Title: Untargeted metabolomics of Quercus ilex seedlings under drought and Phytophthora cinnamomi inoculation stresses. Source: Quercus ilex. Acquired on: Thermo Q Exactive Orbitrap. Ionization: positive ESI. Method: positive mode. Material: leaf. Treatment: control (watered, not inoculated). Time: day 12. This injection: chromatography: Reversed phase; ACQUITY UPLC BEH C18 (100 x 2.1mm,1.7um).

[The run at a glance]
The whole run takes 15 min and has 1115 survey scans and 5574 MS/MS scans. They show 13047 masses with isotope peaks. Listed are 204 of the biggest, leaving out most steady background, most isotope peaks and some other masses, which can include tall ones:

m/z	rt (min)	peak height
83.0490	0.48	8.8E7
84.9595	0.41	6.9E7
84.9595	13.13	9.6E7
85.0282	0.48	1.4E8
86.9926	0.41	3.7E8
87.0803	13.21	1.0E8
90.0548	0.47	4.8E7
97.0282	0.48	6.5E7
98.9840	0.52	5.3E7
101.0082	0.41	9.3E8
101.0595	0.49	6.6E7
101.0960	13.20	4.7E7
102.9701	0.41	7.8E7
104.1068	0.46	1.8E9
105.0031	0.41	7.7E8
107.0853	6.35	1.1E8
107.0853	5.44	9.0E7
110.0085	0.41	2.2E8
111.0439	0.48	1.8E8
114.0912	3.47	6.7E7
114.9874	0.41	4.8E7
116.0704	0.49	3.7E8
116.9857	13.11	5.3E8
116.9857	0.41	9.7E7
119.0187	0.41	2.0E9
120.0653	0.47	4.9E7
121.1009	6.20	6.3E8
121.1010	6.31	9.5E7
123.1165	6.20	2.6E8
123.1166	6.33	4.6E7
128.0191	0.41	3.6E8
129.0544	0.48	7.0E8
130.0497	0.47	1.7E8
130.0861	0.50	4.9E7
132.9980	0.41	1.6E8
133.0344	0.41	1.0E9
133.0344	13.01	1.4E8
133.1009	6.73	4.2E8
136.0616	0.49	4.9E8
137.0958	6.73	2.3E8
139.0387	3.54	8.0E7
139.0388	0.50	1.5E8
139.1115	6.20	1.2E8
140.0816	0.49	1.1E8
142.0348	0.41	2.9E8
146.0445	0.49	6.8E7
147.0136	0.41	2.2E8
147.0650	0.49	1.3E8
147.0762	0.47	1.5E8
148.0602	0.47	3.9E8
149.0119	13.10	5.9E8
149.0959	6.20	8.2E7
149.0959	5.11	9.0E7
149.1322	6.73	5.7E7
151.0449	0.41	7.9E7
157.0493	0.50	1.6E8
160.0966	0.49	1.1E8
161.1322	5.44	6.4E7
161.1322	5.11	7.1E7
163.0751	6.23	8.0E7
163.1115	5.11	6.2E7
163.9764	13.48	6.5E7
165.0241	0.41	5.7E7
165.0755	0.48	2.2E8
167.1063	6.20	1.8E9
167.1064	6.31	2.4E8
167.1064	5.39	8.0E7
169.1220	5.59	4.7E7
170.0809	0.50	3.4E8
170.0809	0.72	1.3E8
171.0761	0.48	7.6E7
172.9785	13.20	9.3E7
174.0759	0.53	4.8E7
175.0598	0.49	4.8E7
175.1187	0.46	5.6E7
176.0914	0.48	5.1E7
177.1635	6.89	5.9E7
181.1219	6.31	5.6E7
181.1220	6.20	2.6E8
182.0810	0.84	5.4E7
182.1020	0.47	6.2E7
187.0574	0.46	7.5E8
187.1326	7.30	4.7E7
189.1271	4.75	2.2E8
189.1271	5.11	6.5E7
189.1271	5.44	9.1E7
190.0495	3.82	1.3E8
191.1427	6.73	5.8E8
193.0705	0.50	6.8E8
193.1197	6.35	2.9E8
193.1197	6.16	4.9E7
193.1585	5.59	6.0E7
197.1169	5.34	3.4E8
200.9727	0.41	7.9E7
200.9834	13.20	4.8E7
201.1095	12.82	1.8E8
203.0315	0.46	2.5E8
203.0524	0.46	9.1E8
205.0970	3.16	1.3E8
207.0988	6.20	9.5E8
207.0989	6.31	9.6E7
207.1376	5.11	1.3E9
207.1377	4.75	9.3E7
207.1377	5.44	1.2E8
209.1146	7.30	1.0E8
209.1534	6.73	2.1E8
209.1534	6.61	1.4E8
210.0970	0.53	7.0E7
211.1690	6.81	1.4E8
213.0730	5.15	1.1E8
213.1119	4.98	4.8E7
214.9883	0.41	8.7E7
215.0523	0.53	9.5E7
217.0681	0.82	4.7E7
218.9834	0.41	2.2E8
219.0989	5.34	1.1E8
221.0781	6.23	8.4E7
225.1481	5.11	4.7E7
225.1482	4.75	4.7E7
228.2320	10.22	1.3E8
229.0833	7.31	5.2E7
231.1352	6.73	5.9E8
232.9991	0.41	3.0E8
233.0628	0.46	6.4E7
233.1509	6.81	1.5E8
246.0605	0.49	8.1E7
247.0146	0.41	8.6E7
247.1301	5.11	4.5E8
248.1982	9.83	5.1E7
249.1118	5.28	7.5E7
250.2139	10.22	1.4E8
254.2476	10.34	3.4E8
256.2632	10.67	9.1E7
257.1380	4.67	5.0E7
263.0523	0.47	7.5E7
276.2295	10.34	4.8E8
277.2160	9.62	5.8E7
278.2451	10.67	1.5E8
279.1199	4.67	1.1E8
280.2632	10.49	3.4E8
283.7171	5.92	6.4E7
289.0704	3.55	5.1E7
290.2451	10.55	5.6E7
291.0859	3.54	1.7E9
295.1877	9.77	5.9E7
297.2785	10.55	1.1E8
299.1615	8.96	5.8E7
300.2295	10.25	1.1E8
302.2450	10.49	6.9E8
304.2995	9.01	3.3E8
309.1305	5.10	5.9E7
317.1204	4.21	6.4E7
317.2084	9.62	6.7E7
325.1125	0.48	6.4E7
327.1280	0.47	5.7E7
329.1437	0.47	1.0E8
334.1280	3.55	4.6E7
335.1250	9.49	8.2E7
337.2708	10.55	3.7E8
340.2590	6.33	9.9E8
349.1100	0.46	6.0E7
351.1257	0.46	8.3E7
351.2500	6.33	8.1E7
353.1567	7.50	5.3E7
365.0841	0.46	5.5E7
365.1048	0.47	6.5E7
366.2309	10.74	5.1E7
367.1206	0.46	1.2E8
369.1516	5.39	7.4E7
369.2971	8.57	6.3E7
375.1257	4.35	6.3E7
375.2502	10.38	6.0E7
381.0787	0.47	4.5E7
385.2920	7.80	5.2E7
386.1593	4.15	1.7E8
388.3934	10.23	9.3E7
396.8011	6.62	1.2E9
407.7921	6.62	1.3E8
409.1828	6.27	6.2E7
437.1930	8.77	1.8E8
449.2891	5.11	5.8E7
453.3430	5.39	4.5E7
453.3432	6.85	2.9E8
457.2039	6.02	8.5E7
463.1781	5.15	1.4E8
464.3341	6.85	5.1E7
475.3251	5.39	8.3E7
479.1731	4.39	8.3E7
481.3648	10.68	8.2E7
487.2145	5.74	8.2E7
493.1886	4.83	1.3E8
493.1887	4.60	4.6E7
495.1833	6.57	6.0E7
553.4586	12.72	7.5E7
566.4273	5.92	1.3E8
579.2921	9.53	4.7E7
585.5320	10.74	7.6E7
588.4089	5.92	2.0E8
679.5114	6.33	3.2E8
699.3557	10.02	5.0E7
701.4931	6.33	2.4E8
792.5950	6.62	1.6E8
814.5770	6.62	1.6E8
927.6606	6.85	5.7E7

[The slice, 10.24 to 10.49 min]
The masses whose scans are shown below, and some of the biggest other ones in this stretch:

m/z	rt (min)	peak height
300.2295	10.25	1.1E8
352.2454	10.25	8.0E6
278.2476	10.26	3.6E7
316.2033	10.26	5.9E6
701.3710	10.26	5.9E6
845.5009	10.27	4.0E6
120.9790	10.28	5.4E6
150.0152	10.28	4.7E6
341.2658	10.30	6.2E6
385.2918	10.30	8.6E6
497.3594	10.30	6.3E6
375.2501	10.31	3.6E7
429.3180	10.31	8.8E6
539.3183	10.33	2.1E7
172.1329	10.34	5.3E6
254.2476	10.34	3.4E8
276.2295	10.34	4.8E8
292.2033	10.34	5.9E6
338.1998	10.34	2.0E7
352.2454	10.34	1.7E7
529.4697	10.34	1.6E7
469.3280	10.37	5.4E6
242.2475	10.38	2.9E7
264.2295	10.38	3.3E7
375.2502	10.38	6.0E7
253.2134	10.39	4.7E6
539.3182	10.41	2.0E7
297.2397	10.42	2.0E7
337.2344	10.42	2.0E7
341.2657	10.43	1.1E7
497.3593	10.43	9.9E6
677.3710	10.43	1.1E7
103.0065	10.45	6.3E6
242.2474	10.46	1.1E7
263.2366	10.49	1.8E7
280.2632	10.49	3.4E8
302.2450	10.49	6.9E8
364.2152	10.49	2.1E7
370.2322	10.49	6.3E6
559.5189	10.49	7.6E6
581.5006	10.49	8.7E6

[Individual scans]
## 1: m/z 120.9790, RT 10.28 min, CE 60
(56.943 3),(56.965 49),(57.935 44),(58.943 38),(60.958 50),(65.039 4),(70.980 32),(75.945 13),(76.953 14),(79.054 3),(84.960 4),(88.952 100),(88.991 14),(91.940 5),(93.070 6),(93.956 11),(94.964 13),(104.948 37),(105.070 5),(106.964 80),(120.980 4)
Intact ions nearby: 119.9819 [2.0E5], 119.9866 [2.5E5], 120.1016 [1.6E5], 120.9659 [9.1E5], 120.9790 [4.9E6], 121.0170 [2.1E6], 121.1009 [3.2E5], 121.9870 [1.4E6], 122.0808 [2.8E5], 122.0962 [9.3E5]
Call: Reads as inorganic or metal-containing ion. Confidence 0.80.

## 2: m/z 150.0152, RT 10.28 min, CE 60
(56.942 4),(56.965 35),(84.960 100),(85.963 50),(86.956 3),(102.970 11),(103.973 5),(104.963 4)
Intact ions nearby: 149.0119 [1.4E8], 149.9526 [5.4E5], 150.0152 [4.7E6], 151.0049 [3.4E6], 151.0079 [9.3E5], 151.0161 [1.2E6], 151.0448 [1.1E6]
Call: Reads as inorganic or metal-containing ion. Confidence 0.80.

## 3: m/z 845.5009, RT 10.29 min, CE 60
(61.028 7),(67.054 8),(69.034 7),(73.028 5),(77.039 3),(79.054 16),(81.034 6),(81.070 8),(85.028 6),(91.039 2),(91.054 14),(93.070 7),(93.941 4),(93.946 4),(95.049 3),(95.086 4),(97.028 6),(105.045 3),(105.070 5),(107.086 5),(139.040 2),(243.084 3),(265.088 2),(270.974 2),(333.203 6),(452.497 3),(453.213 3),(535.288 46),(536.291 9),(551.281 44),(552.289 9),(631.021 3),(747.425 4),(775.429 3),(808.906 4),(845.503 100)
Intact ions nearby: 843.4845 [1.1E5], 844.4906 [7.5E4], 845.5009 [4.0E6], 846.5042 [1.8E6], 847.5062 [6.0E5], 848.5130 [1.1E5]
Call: Fragments with one fitting formula: 107.086 C8H11+, 105.070 C8H9+, 105.045 C6H5N2+, 97.028 C5H5O2+, 95.086 C7H11+, 95.049 C6H7O+, 93.070 C7H9+, 91.054 C7H7+, 91.039 C3H7O3+, 85.028 C4H5O2+, 81.070 C6H9+, 81.034 C5H5O+, 79.054 C6H7+, 77.039 C6H5+, 73.028 C3H5O2+, 69.034 C4H5O+, 67.054 C5H7+, 61.028 C2H5O2+. Commonly read as 91.054 (benzyl or tropylium), though other structures fit.

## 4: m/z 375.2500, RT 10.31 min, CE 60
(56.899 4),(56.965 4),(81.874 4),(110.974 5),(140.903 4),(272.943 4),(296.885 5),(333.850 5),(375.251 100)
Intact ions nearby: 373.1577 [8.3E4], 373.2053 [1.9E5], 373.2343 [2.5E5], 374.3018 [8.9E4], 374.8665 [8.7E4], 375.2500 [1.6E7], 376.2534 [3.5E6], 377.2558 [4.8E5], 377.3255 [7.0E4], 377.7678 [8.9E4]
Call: Ion formula C21H36NaO4+; adduct and structure open. Another ion of the same compound would help confirm this.

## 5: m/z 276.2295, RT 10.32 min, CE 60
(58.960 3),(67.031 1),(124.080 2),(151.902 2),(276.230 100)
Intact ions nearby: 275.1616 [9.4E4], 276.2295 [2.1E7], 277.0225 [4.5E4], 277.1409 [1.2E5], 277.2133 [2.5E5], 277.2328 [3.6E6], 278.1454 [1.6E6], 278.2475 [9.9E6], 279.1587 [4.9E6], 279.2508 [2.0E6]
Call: Ion formula C16H31NNaO+; adduct and structure open. Another ion of the same compound would help confirm this.

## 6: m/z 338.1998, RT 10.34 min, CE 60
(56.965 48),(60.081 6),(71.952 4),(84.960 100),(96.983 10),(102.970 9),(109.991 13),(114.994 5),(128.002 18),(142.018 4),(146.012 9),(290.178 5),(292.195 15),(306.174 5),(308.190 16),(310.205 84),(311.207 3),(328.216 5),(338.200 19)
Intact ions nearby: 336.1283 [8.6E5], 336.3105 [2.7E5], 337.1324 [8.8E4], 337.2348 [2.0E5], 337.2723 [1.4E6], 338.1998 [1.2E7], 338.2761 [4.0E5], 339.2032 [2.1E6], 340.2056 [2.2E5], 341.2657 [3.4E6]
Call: Neutral losses: CO to 310.205, CH2O to 308.190, CH2O2 to 292.195. Fragments with one fitting formula: 60.081 C3H10N+.

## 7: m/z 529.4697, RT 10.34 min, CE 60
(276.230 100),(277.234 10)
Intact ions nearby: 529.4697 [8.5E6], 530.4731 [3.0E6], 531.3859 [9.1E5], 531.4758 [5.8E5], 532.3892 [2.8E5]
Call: Comes out with scan 5, and the two masses fit one molecule, C16H31NO, as [M+Na]+ there and [2M+Na]+ here. Tentatively the lipid FA 16:1 amide (C16H31NO, [2M+Na]+). Another ion of the same compound would help confirm this. Confidence 0.63.
Peak assignments: 276.230 C16H31NNaO+

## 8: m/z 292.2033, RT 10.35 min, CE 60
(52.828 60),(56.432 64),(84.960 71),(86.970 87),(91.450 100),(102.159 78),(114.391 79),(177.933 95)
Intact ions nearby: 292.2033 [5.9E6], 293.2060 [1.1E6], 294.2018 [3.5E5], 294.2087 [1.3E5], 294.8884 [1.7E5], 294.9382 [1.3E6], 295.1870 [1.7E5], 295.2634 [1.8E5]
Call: Elutes with scan 7, and together they fit one molecule, C16H31NO, as [2M+Na]+ there and [M+K]+ here. That would make the ion C16H31KNO+.

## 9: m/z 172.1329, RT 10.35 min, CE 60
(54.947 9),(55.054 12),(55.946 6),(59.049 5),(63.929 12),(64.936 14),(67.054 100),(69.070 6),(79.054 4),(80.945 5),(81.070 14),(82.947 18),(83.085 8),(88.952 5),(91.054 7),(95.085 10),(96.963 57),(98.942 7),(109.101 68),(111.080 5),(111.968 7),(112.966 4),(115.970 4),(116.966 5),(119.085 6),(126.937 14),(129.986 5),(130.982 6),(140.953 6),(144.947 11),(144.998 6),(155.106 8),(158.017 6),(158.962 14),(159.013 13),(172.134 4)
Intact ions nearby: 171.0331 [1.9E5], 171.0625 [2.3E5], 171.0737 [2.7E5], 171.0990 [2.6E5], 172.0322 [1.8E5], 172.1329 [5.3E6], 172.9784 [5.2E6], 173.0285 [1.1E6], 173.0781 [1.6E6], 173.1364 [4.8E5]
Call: Tentative composition C9H18NO2+. This spectrum alone may not be enough to confirm it. Confidence 0.84.
Peak assignments: 55.054 C4H7+; 59.049 C3H7O+; 67.054 C5H7+; 69.070 C5H9+; 79.054 C6H7+; 81.070 C6H9+ (C3H9NO2 lost); 83.085 C6H11+ (C3H7NO2 lost); 91.054 C7H7+; 95.085 C7H11+ (C2H7NO2 lost); 109.101 C8H13+ (CH5NO2 lost); 111.080 C7H11O+ (C2H7NO lost); 119.085 C9H11+ (2 H2O + NH3 lost); 155.106 C9H15O2+ (NH3 lost); 172.134 C9H18NO2+ precursor

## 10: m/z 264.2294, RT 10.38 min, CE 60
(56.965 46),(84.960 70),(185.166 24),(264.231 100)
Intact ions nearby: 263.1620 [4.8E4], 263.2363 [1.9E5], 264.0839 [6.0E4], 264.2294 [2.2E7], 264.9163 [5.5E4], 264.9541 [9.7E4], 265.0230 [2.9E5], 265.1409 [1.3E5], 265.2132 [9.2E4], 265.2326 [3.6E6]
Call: Ion formula C15H31NNaO+; adduct and structure open. Another ion of the same compound would help confirm this. Some main peaks are unassigned, so the spectrum may be mixed.

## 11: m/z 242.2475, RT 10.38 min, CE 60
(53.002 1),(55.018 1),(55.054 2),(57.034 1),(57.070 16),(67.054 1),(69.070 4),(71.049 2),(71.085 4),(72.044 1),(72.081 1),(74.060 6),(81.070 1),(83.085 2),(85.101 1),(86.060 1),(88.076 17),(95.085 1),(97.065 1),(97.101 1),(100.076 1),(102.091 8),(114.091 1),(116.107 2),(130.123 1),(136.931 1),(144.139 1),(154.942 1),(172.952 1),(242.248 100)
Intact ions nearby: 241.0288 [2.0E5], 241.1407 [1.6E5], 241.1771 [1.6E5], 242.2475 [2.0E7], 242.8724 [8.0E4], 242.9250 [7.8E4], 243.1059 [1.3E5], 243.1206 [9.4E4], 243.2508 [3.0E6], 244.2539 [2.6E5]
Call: [M+H]+ of C15H31NO; a weak lead is Pentadecanamide, CCCCCCCCCCCCCCC(N)=O or something close to it. Confidence 0.53. Likely class: Fatty Acyls.
Structure candidates for C15H31NO [M+H]+, most likely first: Pentadecanamide, CCCCCCCCCCCCCCC(N)=O 0.29; not listed 0.71
Peak assignments: 55.054 C4H7+; 57.034 C3H5O+; 57.070 C4H9+; 67.054 C5H7+; 69.070 C5H9+; 71.049 C4H7O+; 71.085 C5H11+; 72.044 C3H6NO+; 74.060 C3H8NO+; 83.085 C6H11+; 85.101 C6H13+; 88.076 C4H10NO+; 97.101 C7H13+; 100.076 C5H10NO+; 102.091 C5H12NO+; 116.107 C6H14NO+; 130.123 C7H16NO+; 242.248 C15H32NO+ precursor

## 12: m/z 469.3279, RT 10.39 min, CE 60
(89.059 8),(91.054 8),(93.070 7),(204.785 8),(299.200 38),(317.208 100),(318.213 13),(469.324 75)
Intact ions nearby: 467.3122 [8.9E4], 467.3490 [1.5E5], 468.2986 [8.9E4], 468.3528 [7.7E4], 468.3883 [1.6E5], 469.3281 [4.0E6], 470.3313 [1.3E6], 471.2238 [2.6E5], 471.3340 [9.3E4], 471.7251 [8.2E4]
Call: Ranked ion formulas (unconfirmed): C28H46NaO4+, score 0.48. Fragments with one fitting formula: 93.070 C7H9+, 91.054 C7H7+, 89.059 C4H9O2+.

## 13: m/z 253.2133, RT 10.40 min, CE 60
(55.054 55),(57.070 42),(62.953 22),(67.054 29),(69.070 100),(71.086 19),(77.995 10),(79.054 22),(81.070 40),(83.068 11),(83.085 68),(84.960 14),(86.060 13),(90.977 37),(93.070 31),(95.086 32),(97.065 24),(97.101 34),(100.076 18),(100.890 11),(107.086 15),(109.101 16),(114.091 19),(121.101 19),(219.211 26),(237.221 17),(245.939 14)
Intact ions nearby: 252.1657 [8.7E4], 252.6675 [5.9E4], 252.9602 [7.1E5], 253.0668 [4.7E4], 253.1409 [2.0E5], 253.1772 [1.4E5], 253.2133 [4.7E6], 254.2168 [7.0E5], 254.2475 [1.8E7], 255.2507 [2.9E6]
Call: Fragments with one fitting formula: 71.086 C5H11+, 57.070 C4H9+.

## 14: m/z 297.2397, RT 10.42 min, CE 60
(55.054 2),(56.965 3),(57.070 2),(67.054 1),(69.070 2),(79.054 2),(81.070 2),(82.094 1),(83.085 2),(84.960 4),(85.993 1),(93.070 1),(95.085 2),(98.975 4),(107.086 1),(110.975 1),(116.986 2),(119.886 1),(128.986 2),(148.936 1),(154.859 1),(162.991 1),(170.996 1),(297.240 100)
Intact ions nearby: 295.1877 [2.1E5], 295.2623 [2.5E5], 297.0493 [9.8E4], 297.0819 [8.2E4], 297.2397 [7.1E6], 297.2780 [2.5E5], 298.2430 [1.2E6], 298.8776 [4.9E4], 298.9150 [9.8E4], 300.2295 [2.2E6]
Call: Fragments with one fitting formula: 95.085 C7H11+, 93.070 C7H9+, 83.085 C6H11+, 81.070 C6H9+, 79.054 C6H7+, 69.070 C5H9+, 67.054 C5H7+, 57.070 C4H9+, 55.054 C4H7+.

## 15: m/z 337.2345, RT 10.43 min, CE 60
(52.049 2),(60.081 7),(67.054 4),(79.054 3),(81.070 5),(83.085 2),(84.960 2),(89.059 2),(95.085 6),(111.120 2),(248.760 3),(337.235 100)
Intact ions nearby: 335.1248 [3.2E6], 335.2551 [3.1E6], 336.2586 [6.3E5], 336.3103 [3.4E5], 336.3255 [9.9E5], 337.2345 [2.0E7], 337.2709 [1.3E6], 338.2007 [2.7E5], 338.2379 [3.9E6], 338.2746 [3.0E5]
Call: Ion formula C18H34NaO4+; adduct and structure open. Confidence 0.98. Likely class: Fatty Acyls. Another ion of the same compound would help confirm this.
Peak assignments: 67.054 C5H7+; 79.054 C6H7+; 81.070 C6H9+; 83.085 C6H11+; 95.085 C7H11+; 337.235 C18H34NaO4+ precursor

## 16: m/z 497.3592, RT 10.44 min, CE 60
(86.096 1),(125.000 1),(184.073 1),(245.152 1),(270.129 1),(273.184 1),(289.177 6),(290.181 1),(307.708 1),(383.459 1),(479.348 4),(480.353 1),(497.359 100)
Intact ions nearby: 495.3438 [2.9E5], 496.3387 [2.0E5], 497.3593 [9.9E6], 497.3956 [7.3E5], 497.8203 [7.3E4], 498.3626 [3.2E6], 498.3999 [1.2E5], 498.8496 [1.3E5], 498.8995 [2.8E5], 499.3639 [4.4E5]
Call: Neutral losses: H2O to 479.348. Fragments with one fitting formula: 86.096 C5H12N+.

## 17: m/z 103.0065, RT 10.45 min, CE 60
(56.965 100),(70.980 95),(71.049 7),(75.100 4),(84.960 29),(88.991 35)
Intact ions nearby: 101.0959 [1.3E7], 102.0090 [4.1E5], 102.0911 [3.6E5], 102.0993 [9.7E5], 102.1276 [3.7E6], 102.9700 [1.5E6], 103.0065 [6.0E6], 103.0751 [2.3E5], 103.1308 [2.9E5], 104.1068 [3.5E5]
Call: Reads as inorganic or metal-containing ion. Confidence 0.80.

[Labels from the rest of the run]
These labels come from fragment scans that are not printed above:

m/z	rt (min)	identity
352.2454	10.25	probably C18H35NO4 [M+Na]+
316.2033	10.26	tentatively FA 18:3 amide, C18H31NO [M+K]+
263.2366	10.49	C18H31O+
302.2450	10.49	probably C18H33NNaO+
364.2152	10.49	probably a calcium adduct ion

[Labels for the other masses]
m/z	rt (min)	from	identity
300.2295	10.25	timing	probably [M+Na]+ of the molecule that gives 316.2033 (tentatively FA 18:3 amide)
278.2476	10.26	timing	probably [M+H]+ of the molecule that gives 316.2033 (tentatively FA 18:3 amide)
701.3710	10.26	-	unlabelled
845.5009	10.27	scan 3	unlabelled
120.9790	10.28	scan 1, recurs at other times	probably an inorganic or metal-containing ion (perhaps background, or a peak's tail)
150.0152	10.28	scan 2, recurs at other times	probably an inorganic or metal-containing ion (perhaps background, or a peak's tail)
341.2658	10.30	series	probably a PEG-type polymer or detergent, one of a series 44.026 Da apart in neutral mass
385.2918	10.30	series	probably a PEG-type polymer or detergent, one of a series 44.026 Da apart in neutral mass
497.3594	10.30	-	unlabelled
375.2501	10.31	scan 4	probably C21H36NaO4+
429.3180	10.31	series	probably a PEG-type polymer or detergent, one of a series 44.026 Da apart in neutral mass
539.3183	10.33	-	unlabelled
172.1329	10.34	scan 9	tentatively C9H18NO2+
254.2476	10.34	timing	probably [M+H]+ of the molecule that gives 529.4697 (tentatively FA 16:1 amide), usually a lab contaminant
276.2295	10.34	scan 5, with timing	probably [M+Na]+ of the molecule that gives 529.4697 (tentatively FA 16:1 amide), usually a lab contaminant
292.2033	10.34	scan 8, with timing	probably [M+K]+ of the molecule that gives 529.4697 (tentatively FA 16:1 amide), usually a lab contaminant
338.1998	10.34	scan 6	unlabelled
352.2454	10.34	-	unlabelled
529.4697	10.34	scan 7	tentatively FA 16:1 amide, C16H31NO [2M+Na]+, usually a lab contaminant
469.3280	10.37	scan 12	unlabelled
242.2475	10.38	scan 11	tentatively Pentadecanamide or an isomer, C15H31NO [M+H]+
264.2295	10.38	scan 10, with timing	probably [M+Na]+ of the molecule that gives 242.2475 (tentatively Pentadecanamide or an isomer)
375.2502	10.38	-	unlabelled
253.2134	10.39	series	probably a PEG-type polymer or detergent, one of a series 44.026 Da apart in neutral mass
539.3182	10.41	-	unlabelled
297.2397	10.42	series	probably a PEG-type polymer or detergent, one of a series 44.026 Da apart in neutral mass
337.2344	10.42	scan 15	probably C18H34NaO4+
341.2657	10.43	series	probably a PEG-type polymer or detergent, one of a series 44.026 Da apart in neutral mass
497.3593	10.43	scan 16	unlabelled
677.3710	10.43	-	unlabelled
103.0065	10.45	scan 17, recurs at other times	probably an inorganic or metal-containing ion (perhaps background, or a peak's tail)
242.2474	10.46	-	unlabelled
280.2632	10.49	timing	probably [M+H]+ of the molecule that gives 302.2450 (C18H33NO)
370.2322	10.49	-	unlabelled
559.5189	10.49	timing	probably [2M+H]+ of the molecule that gives 302.2450 (C18H33NO)
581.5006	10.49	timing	probably [2M+Na]+ of the molecule that gives 302.2450 (C18H33NO)

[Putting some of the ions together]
- At 10.26 min, 3 masses probably come from one molecule, tentatively FA 18:3 amide (C18H31NO): 316.2033 [M+K]+, 278.2476 [M+H]+ and 300.2295 [M+Na]+.
- At 10.34 min, 4 masses probably come from one molecule, tentatively FA 16:1 amide (C16H31NO), usually a lab contaminant: 529.4697 [2M+Na]+, 254.2476 [M+H]+, 276.2295 [M+Na]+ and 292.2033 [M+K]+.
- At 10.38 min, 2 masses probably come from one molecule, tentatively Pentadecanamide or an isomer (C15H31NO): 242.2475 [M+H]+ and 264.2295 [M+Na]+.
- At 10.49 min, 4 masses probably come from one molecule, C18H33NO: 302.2450 [M+Na]+, 280.2632 [M+H]+, 559.5189 [2M+H]+ and 581.5006 [2M+Na]+.